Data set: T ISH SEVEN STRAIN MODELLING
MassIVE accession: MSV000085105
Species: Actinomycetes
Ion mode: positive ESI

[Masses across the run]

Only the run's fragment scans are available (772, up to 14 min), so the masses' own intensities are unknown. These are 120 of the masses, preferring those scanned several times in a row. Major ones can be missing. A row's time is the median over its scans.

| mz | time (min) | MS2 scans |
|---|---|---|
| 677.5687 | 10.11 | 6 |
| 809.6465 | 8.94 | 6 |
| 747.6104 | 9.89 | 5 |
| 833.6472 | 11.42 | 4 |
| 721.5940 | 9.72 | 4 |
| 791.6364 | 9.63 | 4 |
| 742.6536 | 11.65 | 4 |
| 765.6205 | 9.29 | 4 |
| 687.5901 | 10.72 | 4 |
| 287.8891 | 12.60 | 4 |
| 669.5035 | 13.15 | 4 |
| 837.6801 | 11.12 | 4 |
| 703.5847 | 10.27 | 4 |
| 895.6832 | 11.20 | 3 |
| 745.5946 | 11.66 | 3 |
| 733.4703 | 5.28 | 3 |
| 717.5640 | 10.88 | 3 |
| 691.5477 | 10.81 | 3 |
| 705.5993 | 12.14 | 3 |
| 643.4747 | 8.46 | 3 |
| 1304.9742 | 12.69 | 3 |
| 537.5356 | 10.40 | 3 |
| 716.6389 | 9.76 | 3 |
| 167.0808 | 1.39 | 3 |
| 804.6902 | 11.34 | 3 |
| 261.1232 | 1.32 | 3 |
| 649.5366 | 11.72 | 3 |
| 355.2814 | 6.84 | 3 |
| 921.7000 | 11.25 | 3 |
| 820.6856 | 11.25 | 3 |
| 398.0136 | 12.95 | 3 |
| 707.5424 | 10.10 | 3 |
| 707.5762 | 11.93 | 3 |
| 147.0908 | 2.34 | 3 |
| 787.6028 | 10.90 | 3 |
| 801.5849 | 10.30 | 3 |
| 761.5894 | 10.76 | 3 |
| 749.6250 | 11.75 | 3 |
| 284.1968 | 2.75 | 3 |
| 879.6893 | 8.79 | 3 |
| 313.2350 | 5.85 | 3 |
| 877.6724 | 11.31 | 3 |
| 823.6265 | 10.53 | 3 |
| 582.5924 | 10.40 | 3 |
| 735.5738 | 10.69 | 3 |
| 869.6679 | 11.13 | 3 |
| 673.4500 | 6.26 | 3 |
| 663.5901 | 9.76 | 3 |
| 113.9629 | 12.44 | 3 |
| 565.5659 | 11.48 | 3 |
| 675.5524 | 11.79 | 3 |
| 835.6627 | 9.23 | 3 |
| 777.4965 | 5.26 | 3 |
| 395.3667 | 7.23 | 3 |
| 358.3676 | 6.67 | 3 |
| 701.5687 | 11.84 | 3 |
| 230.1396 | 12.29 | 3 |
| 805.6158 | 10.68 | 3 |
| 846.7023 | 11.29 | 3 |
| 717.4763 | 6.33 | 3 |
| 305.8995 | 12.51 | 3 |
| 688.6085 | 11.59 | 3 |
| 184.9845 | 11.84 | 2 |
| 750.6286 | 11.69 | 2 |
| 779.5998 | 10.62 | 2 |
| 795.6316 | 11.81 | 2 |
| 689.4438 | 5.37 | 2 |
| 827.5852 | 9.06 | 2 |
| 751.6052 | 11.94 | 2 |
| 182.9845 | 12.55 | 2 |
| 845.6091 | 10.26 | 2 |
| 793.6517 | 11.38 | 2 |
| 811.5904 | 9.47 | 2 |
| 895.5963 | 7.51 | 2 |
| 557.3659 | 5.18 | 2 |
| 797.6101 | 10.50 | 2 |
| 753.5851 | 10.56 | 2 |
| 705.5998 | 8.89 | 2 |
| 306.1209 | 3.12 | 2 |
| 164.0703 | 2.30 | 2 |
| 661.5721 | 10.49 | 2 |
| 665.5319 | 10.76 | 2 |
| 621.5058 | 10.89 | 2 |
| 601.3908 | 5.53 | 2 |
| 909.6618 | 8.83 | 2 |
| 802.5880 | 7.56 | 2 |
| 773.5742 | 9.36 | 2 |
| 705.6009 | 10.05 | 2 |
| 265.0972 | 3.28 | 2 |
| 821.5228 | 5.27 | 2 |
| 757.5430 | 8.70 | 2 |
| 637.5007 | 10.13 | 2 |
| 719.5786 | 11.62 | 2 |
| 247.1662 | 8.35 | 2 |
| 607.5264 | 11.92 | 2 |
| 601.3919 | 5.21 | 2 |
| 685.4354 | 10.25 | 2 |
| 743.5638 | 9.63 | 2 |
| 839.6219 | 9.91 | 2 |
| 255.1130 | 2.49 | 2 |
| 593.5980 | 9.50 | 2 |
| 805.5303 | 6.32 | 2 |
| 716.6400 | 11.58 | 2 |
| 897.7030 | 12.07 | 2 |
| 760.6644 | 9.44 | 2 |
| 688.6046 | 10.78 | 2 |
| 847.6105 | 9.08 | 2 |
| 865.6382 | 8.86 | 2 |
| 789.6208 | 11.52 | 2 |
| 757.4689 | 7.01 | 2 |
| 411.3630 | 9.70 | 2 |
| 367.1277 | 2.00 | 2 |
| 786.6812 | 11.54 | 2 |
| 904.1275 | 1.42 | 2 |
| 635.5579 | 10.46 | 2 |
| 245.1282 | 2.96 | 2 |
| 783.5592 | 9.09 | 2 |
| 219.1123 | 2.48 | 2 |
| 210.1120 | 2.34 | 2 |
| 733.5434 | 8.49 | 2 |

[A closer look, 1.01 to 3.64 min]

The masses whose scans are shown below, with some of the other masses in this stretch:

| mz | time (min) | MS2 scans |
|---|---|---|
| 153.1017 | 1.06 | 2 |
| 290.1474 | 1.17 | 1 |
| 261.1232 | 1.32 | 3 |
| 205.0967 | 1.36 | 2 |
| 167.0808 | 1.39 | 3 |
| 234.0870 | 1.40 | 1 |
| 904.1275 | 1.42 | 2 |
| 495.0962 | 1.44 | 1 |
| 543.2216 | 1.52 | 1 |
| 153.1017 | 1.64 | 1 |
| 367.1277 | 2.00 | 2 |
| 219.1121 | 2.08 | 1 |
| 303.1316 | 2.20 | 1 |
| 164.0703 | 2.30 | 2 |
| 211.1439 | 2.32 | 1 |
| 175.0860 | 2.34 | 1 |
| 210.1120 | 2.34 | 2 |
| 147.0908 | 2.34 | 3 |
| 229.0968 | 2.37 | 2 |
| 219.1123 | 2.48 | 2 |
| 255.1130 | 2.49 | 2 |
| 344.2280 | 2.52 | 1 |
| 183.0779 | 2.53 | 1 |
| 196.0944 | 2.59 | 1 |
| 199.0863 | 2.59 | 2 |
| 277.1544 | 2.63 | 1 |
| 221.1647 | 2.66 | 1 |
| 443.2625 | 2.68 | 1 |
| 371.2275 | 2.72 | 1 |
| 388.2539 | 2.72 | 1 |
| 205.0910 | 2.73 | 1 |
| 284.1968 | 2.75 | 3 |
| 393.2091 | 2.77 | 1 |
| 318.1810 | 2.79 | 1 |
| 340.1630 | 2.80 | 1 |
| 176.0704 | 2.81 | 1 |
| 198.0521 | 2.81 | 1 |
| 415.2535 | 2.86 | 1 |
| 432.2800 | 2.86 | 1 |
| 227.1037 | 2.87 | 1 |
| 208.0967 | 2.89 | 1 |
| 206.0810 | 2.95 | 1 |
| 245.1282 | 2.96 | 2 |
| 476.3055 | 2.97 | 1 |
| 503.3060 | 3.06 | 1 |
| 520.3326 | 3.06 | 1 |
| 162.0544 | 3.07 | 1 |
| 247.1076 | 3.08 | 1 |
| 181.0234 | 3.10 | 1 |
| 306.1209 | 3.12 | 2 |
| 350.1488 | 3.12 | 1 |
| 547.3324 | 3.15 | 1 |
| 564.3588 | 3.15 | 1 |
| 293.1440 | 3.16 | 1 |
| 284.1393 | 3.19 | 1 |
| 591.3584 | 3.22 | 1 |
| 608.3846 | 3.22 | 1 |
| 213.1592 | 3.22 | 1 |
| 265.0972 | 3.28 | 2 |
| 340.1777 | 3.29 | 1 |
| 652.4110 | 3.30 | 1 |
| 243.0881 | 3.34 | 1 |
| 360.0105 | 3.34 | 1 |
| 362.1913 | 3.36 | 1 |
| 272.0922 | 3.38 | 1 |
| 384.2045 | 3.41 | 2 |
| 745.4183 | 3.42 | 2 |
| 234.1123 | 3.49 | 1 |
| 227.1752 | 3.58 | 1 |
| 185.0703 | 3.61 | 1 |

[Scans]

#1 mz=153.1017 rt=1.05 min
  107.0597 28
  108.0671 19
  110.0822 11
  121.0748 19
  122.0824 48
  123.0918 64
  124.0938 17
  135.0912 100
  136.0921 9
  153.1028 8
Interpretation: C8H13N2O+; most likely C8H12N2O as [M+H]+. No structure assigned. Estimated probability 0.94.
Peaks:
107.0597 = C6H7N2+
121.0748 = C7H9N2+
123.0918 = C7H11N2+
135.0912 = C8H11N2+
153.1028 = C8H13N2O+ (precursor)

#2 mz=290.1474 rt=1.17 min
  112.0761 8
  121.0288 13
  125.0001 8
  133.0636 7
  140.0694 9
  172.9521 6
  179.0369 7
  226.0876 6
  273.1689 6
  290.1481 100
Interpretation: Ion formula C13H21N3NaO3+; adduct and structure open. This ion alone may not settle the call.

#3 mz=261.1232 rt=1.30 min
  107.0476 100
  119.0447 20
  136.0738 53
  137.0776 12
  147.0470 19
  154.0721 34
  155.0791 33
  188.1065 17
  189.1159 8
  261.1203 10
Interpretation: Tentatively cyclo(tyrosyl-prolyl), O=C1NC(Cc2ccc(O)cc2)C(=O)N2CCCC12 or a related isomer (C14H16N2O3, [M+H]+). Estimated probability 0.57. Likely class: Carboxylic acids and derivatives.
Peaks:
107.0476 = C7H7O+
119.0447 = C3H7N2O3+
188.1065 = C12H14NO+
261.1203 = C14H17N2O3+ (precursor)

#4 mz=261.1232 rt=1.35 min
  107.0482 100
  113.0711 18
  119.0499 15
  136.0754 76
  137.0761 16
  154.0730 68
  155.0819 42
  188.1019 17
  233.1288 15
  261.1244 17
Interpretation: Level 3: C14H16N2O3 | [M+H]+ | cyclo(tyrosyl-prolyl) or isomer | O=C1C(Cc2ccc(O)cc2)N=C(O)C2CCCN12. (Carboxylic acids and derivatives).
Peaks:
107.0482 = C7H7O+
113.0711 = C5H9N2O+
119.0499 = C8H7O+
136.0754 = C8H10NO+
155.0819 = C7H11N2O2+
233.1288 = C13H17N2O2+
261.1244 = C14H17N2O3+ (precursor)

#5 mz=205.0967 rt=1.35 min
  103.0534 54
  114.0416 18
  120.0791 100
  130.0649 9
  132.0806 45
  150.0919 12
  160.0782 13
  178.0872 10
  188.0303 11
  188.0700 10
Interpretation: Ion formula C11H13N2O2+; adduct and structure open. Estimated probability 0.99.
Peaks:
103.0534 = C8H7+
130.0649 = C9H8N+
132.0806 = C9H10N+
150.0919 = C9H12NO+
178.0872 = C10H12NO2+
188.0700 = C11H10NO2+

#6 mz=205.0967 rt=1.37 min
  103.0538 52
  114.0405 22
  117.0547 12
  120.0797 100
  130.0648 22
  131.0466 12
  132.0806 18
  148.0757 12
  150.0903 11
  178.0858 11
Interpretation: Ion formula C11H13N2O2+; adduct and structure open. Estimated probability 0.97. Likely class: Carboxylic acids and derivatives.
Peaks:
103.0538 = C8H7+
120.0797 = C8H10N+
130.0648 = C9H8N+
132.0806 = C9H10N+
148.0757 = C9H10NO+
150.0903 = C9H12NO+
178.0858 = C10H12NO2+

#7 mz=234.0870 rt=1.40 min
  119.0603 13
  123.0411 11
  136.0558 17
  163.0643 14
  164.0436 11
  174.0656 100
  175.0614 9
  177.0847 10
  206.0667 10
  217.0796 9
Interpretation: Best ion formula, uncertain: C11H12N3O3+. Estimated probability 0.58.
Peaks:
119.0603 = C7H7N2+
174.0656 = C9H8N3O+

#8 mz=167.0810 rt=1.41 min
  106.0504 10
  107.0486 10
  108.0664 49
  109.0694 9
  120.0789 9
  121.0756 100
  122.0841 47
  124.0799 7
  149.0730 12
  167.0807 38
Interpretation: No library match. Formula: undetermined. Losses from the precursor: CH2O2 to 121.0756.

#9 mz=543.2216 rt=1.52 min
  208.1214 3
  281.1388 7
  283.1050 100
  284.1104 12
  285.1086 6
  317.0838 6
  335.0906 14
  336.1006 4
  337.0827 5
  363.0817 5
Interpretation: Ion formula C28H32N4NaO6+; adduct and structure open. Estimated probability 0.98. Likely class: Carboxylic acids and derivatives.
Peaks:
317.0838 = C12H14N4NaO5+
336.1006 = C21H15NNaO2+
363.0817 = C19H16NaO6+

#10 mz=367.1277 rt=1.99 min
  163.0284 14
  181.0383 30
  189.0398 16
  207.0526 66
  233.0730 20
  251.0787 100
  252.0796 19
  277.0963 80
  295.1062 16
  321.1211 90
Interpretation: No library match. Tentative formulas, best first: C12H23N4O7S+, score 0.15. Losses from the precursor: CH2O2 to 321.1211.

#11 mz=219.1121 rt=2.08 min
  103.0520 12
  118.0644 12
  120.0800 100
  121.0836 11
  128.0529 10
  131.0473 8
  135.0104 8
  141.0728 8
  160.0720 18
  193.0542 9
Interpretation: C12H15N2O2+; most likely C12H14N2O2 as [M+H]+. No structure assigned. Estimated probability 0.82.
Peaks:
118.0644 = C8H8N+
120.0800 = C8H10N+

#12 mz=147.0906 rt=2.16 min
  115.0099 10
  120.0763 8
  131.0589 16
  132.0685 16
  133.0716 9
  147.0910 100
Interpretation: [M+H]+ of C9H10N2; best candidate, uncertain: Dimethylbenzimidazole, Cc1cc2nc[nH]c2cc1C. Estimated probability 0.63.
Structure candidates for C9H10N2 [M+H]+, most likely first:
Dimethylbenzimidazole, Cc1cc2nc[nH]c2cc1C, p=0.63
something else, p=0.37
Peaks:
131.0589 = C8H7N2+
147.0910 = C9H11N2+ (precursor)

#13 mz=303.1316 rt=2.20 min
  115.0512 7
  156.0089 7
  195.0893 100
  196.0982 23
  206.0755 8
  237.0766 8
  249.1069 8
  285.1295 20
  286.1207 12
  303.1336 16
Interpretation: C16H19N2O4+; most likely C16H18N2O4 as [M+H]+. No structure assigned. A better scan would help confirm this. Estimated probability 0.79.
Structure candidates for C16H18N2O4 [M+H]+, most likely first:
Aspergillspin B, OCC(O)C(O)CC(O)c1nccc2c1[nH]c1ccccc12, p=0.44
something else, p=0.56
Peaks:
115.0512 = C4H7N2O2+

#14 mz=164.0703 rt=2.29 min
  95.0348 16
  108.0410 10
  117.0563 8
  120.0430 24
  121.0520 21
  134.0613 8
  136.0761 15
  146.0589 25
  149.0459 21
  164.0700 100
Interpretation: C9H10NO2+; most likely C9H9NO2 as [M+H]+. No structure assigned. A better scan would help confirm this. Estimated probability 0.87.
Structure candidates, most likely first:
N-methyldopaminechrome, CN1CCC2=CC(=O)C(=O)C=C21 as [M+H]+, p=0.12
Adrenalone, CNCC(=O)c1ccc(O)c(O)c1 as [M+H-H2O]+, p=0.03
something else, p=0.85
Peaks:
120.0430 = C7H6NO+
136.0761 = C8H10NO+
146.0589 = C9H8NO+

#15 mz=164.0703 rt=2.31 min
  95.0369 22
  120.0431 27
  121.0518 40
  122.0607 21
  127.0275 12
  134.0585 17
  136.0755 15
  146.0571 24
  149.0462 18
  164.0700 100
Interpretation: C9H10NO2+; most likely C9H9NO2 as [M+H]+. No structure assigned. Estimated probability 0.94.
Structure candidates, most likely first:
N-methyldopaminechrome, CN1CCC2=CC(=O)C(=O)C=C21 as [M+H]+, p=0.14
Adrenalone, CNCC(=O)c1ccc(O)c(O)c1 as [M+H-H2O]+, p=0.03
something else, p=0.83
Peaks:
120.0431 = C7H6NO+
122.0607 = C7H8NO+
134.0585 = C8H8NO+
136.0755 = C8H10NO+
164.0700 = C9H10NO2+ (precursor)

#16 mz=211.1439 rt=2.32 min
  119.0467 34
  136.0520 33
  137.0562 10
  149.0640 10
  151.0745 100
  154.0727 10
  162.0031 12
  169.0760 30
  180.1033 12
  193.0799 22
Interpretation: C11H19N2O2+; most likely C11H18N2O2 as [M+H]+. No structure assigned. Estimated probability 0.77.
Peaks:
151.0745 = C9H11O2+

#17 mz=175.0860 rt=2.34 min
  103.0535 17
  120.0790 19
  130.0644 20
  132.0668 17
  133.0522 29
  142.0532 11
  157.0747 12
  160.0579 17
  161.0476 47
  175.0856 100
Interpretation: C10H11N2O+; most likely C10H10N2O as [M+H]+. No structure assigned.

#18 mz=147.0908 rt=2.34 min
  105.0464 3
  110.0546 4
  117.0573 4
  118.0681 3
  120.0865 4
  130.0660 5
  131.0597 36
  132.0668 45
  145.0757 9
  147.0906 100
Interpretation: Ion formula C9H11N2+; adduct and structure open. Estimated probability 1.00.
Peaks:
130.0660 = C9H8N+
131.0597 = C8H7N2+
147.0906 = C9H11N2+ (precursor)

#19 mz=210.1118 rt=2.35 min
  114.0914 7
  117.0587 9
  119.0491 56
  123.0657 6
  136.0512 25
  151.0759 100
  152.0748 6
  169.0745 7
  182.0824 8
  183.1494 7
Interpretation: Ion formula C11H16NO3+; adduct and structure open. Estimated probability 1.00.
Peaks:
114.0914 = C6H12NO+
119.0491 = C8H7O+
151.0759 = C9H11O2+

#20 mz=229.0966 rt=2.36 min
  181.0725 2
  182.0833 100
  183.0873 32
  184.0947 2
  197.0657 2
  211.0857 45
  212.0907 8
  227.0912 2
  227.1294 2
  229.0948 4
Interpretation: Best ion formula, uncertain: C13H13N2O2+. This spectrum alone may not be enough to confirm it. Estimated probability 0.56.
Structure candidates for C13H12N2O2 [M+H]+, most likely first:
1-(9H-pyrido[3,4-b]indol-1-yl)ethane-1,2-diol, OCC(O)c1nccc2c1[nH]c1ccccc12, p=0.26
[1-(hydroxymethyl)-9H-pyrido[3,4-b]indol-3-yl]methanol, OCc1cc2c([nH]c3ccccc32)c(CO)n1, p=0.03
[6-(hydroxymethyl)-1H-benzo[f]benzimidazol-7-yl]methanol, OCc1cc2cc3nc[nH]c3cc2cc1CO, p=0.03
something else, p=0.68
Peaks:
211.0857 = C13H11N2O+

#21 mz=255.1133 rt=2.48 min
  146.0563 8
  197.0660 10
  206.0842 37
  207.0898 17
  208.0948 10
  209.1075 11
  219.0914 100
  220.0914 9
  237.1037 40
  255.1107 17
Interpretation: C15H15N2O2+; most likely C15H14N2O2 as [M+H]+. No structure assigned. Estimated probability 0.84.
Peaks:
209.1075 = C14H13N2+
219.0914 = C15H11N2+
255.1107 = C15H15N2O2+ (precursor)

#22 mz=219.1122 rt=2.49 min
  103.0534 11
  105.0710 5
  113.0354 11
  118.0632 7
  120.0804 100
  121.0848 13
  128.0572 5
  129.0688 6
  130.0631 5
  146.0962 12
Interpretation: C12H15N2O2+; most likely C12H14N2O2 as [M+H]+. No structure assigned. Estimated probability 0.93. Likely class: Carboxylic acids and derivatives.
Structure candidates for C12H14N2O2 [M+H]+, most likely first:
Cyclo(L-Phe-Ala), CC1NC(=O)C(Cc2ccccc2)NC1=O, p=0.25
something else, p=0.75
Peaks:
103.0534 = C8H7+
113.0354 = C4H5N2O2+
120.0804 = C8H10N+
129.0688 = C10H9+
146.0962 = C10H12N+

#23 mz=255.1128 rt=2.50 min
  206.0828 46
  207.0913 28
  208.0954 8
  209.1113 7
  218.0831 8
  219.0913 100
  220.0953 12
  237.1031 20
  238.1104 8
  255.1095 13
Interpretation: C15H15N2O2+; most likely C15H14N2O2 as [M+H]+. No structure assigned. Estimated probability 0.96.
Structure candidates for C15H14N2O2 [M+H]+, most likely first:
3-benzo[g]quinoxalin-3-ylpropane-1,2-diol, OCC(O)Cc1cnc2cc3ccccc3cc2n1, p=0.14
OCCc1cccc2nc3c(CO)cccc3nc12 (in silico), p=0.08
CC(O)c1cccc2nc3c(CO)cccc3nc12 (in silico), p=0.03
something else, p=0.75
Peaks:
207.0913 = C14H11N2+
219.0913 = C15H11N2+
237.1031 = C15H13N2O+
255.1095 = C15H15N2O2+ (precursor)

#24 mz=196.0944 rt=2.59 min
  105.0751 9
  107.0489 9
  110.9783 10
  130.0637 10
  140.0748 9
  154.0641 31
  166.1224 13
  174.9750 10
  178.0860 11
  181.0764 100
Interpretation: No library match. Formula: undetermined.

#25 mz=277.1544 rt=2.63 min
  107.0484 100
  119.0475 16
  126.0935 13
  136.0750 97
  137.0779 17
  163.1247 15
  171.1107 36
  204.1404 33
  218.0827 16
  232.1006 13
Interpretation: C15H21N2O3+; most likely C15H20N2O3 as [M+H]+. No structure assigned. Estimated probability 0.95. Likely class: Carboxylic acids and derivatives.
Structure candidates for C15H20N2O3 [M+H]+, most likely first:
Cyclo(Tyr-Leu), CC(C)CC1NC(=O)C(Cc2ccc(O)cc2)NC1=O, p=0.14
CCC(C)C1NC(=O)C(Cc2ccc(O)cc2)NC1=O, p=0.10
something else, p=0.76
Peaks:
107.0484 = C7H7O+
136.0750 = C8H10NO+

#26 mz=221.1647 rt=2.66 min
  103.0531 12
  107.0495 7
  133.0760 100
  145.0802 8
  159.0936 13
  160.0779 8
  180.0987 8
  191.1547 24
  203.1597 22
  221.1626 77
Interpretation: C13H21N2O+; most likely C13H20N2O as [M+H]+. No structure assigned. Estimated probability 0.75.
Peaks:
103.0531 = C8H7+
107.0495 = C7H7O+
133.0760 = C8H9N2+
191.1547 = C12H19N2+
221.1626 = C13H21N2O+ (precursor)

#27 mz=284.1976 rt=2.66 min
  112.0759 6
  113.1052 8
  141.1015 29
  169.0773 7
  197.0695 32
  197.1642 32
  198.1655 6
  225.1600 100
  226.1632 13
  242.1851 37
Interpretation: Ion formula C14H26N3O3+; adduct and structure open. A better scan would help confirm this. Estimated probability 0.94.
Structure candidates for C14H25N3O3 [M+H]+, most likely first:
CC(=O)NCCCCC1NC(=O)C(CC(C)C)NC1=O (in silico), p=0.11
something else, p=0.89
Peaks:
112.0759 = C6H10NO+
141.1015 = C7H13N2O+
197.1642 = C11H21N2O+
225.1600 = C12H21N2O2+
242.1851 = C12H24N3O2+

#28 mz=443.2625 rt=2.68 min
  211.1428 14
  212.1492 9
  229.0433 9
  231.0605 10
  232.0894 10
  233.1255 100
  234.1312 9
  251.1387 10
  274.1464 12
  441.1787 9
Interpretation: Ion formula C22H36N4NaO4+; adduct and structure open. A better scan would help confirm this. Estimated probability 0.93.

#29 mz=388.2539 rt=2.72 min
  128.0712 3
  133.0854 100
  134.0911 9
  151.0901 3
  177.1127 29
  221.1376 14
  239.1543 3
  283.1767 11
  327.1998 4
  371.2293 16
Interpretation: [M+NH4]+ of C16H34O9, probably Octaethylene glycol, OCCOCCOCCOCCOCCOCCOCCOCCO. Estimated probability 0.88. Likely class: Organooxygen compounds.
Structure candidates for C16H34O9 [M+NH4]+, most likely first:
Octaethylene glycol, OCCOCCOCCOCCOCCOCCOCCOCCO, p=0.88
something else, p=0.12
Peaks:
133.0854 = C6H13O3+ from *CCOCCOCCO
177.1127 = C8H17O4+ from *CCOCCOCCOCCO
327.1998 = C14H31O8+ from *OCCOCCOCCOCCOCCOCCOCCO
371.2293 = C16H35O9+

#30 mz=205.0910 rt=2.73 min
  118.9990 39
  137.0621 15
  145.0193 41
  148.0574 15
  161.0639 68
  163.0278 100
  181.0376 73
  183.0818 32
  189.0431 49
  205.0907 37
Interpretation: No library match. Formula: undetermined.

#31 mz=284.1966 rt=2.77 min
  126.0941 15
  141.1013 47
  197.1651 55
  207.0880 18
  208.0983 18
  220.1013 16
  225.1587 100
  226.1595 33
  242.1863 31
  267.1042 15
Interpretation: Best ion formula, uncertain: C14H26N3O3+. Estimated probability 0.60.
Peaks:
141.1013 = C7H13N2O+
197.1651 = C11H21N2O+
225.1587 = C12H21N2O2+
242.1863 = C12H24N3O2+

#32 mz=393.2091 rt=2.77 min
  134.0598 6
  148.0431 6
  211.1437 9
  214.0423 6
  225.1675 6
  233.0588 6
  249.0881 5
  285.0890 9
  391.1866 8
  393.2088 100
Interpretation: Comes out with scan 29, and the two masses fit one molecule, C16H34O9, as [M+NH4]+ there and [M+Na]+ here. So this ion is probably C16H34NaO9+.

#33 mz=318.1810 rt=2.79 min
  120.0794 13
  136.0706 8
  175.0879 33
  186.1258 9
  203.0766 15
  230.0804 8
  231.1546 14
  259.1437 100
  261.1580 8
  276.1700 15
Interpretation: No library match. Formula: undetermined. Losses from the precursor: C2H2O to 276.1700.

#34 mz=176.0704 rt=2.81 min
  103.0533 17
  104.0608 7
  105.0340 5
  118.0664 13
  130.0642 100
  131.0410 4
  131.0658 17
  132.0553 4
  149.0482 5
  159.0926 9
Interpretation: C10H10NO2+; most likely C10H9NO2 as [M+H]+. No structure assigned. A better scan would help confirm this. Estimated probability 0.91.
Peaks:
103.0533 = C8H7+
105.0340 = C7H5O+
130.0642 = C9H8N+

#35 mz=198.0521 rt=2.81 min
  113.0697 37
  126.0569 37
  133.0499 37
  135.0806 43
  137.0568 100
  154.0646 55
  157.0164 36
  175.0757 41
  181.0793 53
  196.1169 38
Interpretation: Comes out with scan 34, and the two masses fit one molecule, C10H9NO2, as [M+H]+ there and [M+Na]+ here. That would make the ion C10H9NNaO2+.

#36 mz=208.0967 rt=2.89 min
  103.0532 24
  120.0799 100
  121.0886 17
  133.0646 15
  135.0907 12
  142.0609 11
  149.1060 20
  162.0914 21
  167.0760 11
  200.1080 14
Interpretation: C11H14NO3+; most likely C11H13NO3 as [M+H]+. No structure assigned. Estimated probability 0.91.
Structure candidates for C11H13NO3 [M+H]+, most likely first:
N-acetylphenylalanine, CC(=O)NC(Cc1ccccc1)C(=O)O, p=0.25
something else, p=0.75
Peaks:
103.0532 = C8H7+
120.0799 = C8H10N+
133.0646 = C9H9O+
162.0914 = C10H12NO+

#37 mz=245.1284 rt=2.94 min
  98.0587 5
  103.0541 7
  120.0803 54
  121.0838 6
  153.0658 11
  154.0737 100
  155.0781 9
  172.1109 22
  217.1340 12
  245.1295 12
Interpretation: Ion formula C14H17N2O2+; adduct and structure open. Estimated probability 1.00. Likely class: Carboxylic acids and derivatives.
Peaks:
98.0587 = C5H8NO+
103.0541 = C8H7+
120.0803 = C8H10N+
153.0658 = C7H9N2O2+
172.1109 = C12H14N+
217.1340 = C13H17N2O+
245.1295 = C14H17N2O2+ (precursor)

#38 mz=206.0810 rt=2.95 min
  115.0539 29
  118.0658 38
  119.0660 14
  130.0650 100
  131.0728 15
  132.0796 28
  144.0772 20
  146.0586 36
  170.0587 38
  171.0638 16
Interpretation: Tentative: Indolelactic acid (C11H11NO3, [M+H]+), O=C(O)C(O)Cc1c[nH]c2ccccc12, or a close isomer. Class: Organoheterocyclic compounds / Indoles and derivatives.
Peaks:
115.0539 = C9H7+
118.0658 = C8H8N+
130.0650 = C9H8N+
132.0796 = C9H10N+
146.0586 = C9H8NO+
170.0587 = C11H8NO+

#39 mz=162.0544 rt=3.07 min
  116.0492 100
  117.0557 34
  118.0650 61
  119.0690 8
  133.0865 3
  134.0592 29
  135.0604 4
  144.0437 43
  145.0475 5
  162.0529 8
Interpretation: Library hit: Indole-3-carboxylic acid; C9H7NO2; [M+H]+; O=C(O)c1c[nH]c2ccccc12. Class: Indoles and derivatives.
Peaks:
116.0492 = C8H6N+
118.0650 = C8H8N+
134.0592 = C8H8NO+
144.0437 = C9H6NO+
162.0529 = C9H8NO2+ (precursor)

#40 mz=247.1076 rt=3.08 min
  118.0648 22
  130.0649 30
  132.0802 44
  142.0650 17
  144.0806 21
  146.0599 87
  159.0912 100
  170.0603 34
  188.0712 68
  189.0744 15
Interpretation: [M+H]+ of N-Acetyltryptophan (C13H14N2O3); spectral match. CC(O)=NC(Cc1c[nH]c2ccccc12)C(=O)O. (Carboxylic acids and derivatives).
Peaks:
118.0648 = C8H8N+ from *c1c[nH]c2ccccc12
130.0649 = C9H8N+ indolylmethyl (quinolinium)
132.0802 = C9H10N+ from *Cc1c[nH]c2ccccc12
142.0650 = C10H8N+
144.0806 = C10H10N+
146.0599 = C9H8NO+
159.0912 = C10H11N2+ tryptophan immonium
170.0603 = C11H8NO+
188.0712 = C11H10NO2+ from *C(Cc1c[nH]c2ccccc12)C(=O)O

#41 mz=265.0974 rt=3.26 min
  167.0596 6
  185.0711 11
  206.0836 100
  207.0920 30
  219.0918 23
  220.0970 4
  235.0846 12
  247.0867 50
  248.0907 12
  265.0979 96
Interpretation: [M+H]+ of C16H12N2O2, probably Perlolyrine, OCc1ccc(-c2nccc3c2[nH]c2ccccc23)o1. Estimated probability 0.74.
Structure candidates for C16H12N2O2 [M+H]+, most likely first:
Perlolyrine, OCc1ccc(-c2nccc3c2[nH]c2ccccc23)o1, p=0.74
something else, p=0.26
Peaks:
167.0596 = C11H7N2+ from *c1nccc2c1[nH]c1ccccc12
185.0711 = C11H9N2O+
207.0920 = C14H11N2+
219.0918 = C15H11N2+
235.0846 = C15H11N2O+
247.0867 = C16H11N2O+
265.0979 = C16H13N2O2+ (precursor)

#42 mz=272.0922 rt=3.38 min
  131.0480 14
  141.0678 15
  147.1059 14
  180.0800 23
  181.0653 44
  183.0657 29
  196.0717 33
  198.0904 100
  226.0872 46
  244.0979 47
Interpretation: C15H14NO4+; most likely C15H13NO4 as [M+H]+. No structure assigned. Estimated probability 0.80.
Peaks:
131.0480 = C9H7O+
180.0800 = C13H10N+
181.0653 = C13H9O+
183.0657 = C9H11O4+
198.0904 = C13H12NO+
226.0872 = C14H12NO2+
244.0979 = C14H14NO3+

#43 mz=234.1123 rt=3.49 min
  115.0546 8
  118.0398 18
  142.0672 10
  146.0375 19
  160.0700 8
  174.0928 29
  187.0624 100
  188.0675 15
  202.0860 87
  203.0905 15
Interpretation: C13H16NO3+; most likely C13H15NO3 as [M+H]+. No structure assigned. Estimated probability 0.84.
Peaks:
115.0546 = C9H7+
202.0860 = C12H12NO2+

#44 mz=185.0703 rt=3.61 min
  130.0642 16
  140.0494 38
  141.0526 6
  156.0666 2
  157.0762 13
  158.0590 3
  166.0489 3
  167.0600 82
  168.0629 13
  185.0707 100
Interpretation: C11H9N2O+; most likely C11H8N2O as [M+H]+. No structure assigned. Estimated probability 0.98.
Peaks:
130.0642 = C9H8N+
140.0494 = C10H6N+
157.0762 = C10H9N2+
167.0600 = C11H7N2+
185.0707 = C11H9N2O+ (precursor)

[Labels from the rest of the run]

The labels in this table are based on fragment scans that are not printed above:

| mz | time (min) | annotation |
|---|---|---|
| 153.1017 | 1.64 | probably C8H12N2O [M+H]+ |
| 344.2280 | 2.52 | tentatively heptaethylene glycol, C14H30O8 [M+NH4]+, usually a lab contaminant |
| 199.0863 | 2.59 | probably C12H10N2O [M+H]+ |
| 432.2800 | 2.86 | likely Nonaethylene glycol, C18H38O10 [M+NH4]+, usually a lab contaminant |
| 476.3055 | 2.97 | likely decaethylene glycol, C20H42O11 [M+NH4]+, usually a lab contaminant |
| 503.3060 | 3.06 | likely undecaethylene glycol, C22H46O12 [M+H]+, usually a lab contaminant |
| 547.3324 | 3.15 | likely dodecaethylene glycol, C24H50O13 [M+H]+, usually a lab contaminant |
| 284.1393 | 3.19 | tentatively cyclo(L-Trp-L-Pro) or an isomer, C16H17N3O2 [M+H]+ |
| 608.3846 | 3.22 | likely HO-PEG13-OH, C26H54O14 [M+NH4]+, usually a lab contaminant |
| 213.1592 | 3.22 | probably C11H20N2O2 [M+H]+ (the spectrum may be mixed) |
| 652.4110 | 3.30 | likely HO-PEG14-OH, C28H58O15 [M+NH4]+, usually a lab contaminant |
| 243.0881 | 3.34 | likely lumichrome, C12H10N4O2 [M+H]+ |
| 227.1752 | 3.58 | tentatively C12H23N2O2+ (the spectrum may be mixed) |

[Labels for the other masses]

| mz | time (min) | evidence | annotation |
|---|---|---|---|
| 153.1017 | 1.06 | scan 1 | probably C8H12N2O [M+H]+ |
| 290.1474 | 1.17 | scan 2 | probably C13H21N3NaO3+ |
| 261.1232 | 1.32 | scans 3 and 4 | tentatively cyclo(tyrosyl-prolyl) or an isomer, C14H16N2O3 [M+H]+ |
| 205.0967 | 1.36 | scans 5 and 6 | C11H13N2O2+ |
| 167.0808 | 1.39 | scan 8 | no label |
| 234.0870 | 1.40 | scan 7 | tentatively C11H12N3O3+ |
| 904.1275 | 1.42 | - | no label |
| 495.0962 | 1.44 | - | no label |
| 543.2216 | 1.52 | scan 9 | C28H32N4NaO6+ |
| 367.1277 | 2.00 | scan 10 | no label |
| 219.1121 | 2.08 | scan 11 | probably C12H14N2O2 [M+H]+ |
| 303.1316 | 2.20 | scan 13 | probably C16H18N2O4 [M+H]+ |
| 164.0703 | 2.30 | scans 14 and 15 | probably C9H9NO2 [M+H]+ |
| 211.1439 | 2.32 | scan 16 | probably C11H18N2O2 [M+H]+ |
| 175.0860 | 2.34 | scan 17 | probably C10H10N2O [M+H]+ |
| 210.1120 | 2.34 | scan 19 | C11H16NO3+ |
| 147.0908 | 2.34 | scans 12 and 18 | tentatively Dimethylbenzimidazole, C9H10N2 [M+H]+ |
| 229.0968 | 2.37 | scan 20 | tentatively C13H13N2O2+ |
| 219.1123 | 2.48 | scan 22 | probably C12H14N2O2 [M+H]+ |
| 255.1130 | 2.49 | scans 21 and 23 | probably C15H14N2O2 [M+H]+ |
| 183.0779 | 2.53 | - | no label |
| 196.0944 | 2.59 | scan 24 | no label |
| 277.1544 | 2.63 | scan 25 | probably C15H20N2O3 [M+H]+ |
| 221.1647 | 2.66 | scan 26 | probably C13H20N2O [M+H]+ |
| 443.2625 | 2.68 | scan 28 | probably C22H36N4NaO4+ |
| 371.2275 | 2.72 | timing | probably [M+H]+ of the molecule that gives 388.2539 (likely Octaethylene glycol), usually a lab contaminant |
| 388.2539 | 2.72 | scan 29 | likely Octaethylene glycol, C16H34O9 [M+NH4]+, usually a lab contaminant |
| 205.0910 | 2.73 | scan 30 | no label |
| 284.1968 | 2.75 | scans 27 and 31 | probably C14H26N3O3+ |
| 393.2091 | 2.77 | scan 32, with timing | probably [M+Na]+ of the molecule that gives 388.2539 (likely Octaethylene glycol), usually a lab contaminant |
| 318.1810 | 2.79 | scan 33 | no label |
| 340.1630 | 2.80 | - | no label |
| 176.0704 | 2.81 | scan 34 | probably C10H9NO2 [M+H]+ |
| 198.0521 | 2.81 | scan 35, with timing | probably [M+Na]+ of the molecule that gives 176.0704 (C10H9NO2) |
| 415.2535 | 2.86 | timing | probably [M+H]+ of the molecule that gives 432.2800 (likely Nonaethylene glycol), usually a lab contaminant |
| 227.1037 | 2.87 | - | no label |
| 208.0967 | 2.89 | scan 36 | probably C11H13NO3 [M+H]+ |
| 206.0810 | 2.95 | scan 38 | tentatively Indolelactic acid or an isomer, C11H11NO3 [M+H]+ |
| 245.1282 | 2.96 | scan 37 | C14H17N2O2+ |
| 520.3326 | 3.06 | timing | probably [M+NH4]+ of the molecule that gives 503.3060 (likely undecaethylene glycol), usually a lab contaminant |
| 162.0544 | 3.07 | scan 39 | putatively Indole-3-carboxylic acid, C9H7NO2 [M+H]+ |
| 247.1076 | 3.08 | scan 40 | putatively N-Acetyltryptophan, C13H14N2O3 [M+H]+ |
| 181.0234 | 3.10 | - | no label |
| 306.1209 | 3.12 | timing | probably [M+Na]+ of the molecule that gives 284.1393 (tentatively cyclo(L-Trp-L-Pro) or an isomer) |
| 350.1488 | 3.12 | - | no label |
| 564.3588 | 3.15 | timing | probably [M+NH4]+ of the molecule that gives 547.3324 (likely dodecaethylene glycol), usually a lab contaminant |
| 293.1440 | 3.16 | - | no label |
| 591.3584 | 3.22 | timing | probably [M+H]+ of the molecule that gives 608.3846 (likely HO-PEG13-OH), usually a lab contaminant |
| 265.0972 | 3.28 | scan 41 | likely Perlolyrine, C16H12N2O2 [M+H]+ |
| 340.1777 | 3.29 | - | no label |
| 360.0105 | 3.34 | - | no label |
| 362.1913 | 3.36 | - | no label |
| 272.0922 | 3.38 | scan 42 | probably C15H13NO4 [M+H]+ |
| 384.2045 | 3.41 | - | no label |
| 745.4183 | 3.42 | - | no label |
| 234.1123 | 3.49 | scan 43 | probably C13H15NO3 [M+H]+ |
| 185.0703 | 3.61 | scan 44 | probably C11H8N2O [M+H]+ |

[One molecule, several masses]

- At 2.72 min, 3 masses probably come from one molecule, likely Octaethylene glycol (C16H34O9), usually a lab contaminant: 388.2539 [M+NH4]+, 371.2275 [M+H]+ and 393.2091 [M+Na]+.
- At 2.81 min, 2 masses probably come from one molecule, C10H9NO2: 176.0704 [M+H]+ and 198.0521 [M+Na]+.
- At 2.86 min, 2 masses probably come from one molecule, likely Nonaethylene glycol (C18H38O10), usually a lab contaminant: 432.2800 [M+NH4]+ and 415.2535 [M+H]+.
- At 3.06 min, 2 masses probably come from one molecule, likely undecaethylene glycol (C22H46O12), usually a lab contaminant: 503.3060 [M+H]+ and 520.3326 [M+NH4]+.
- At 3.15 min, 2 masses probably come from one molecule, likely dodecaethylene glycol (C24H50O13), usually a lab contaminant: 547.3324 [M+H]+ and 564.3588 [M+NH4]+.
- At 3.19 min, 2 masses probably come from one molecule, tentatively cyclo(L-Trp-L-Pro) or an isomer (C16H17N3O2): 284.1393 [M+H]+ and 306.1209 [M+Na]+.
- At 3.22 min, 2 masses probably come from one molecule, likely HO-PEG13-OH (C26H54O14), usually a lab contaminant: 608.3846 [M+NH4]+ and 591.3584 [M+H]+.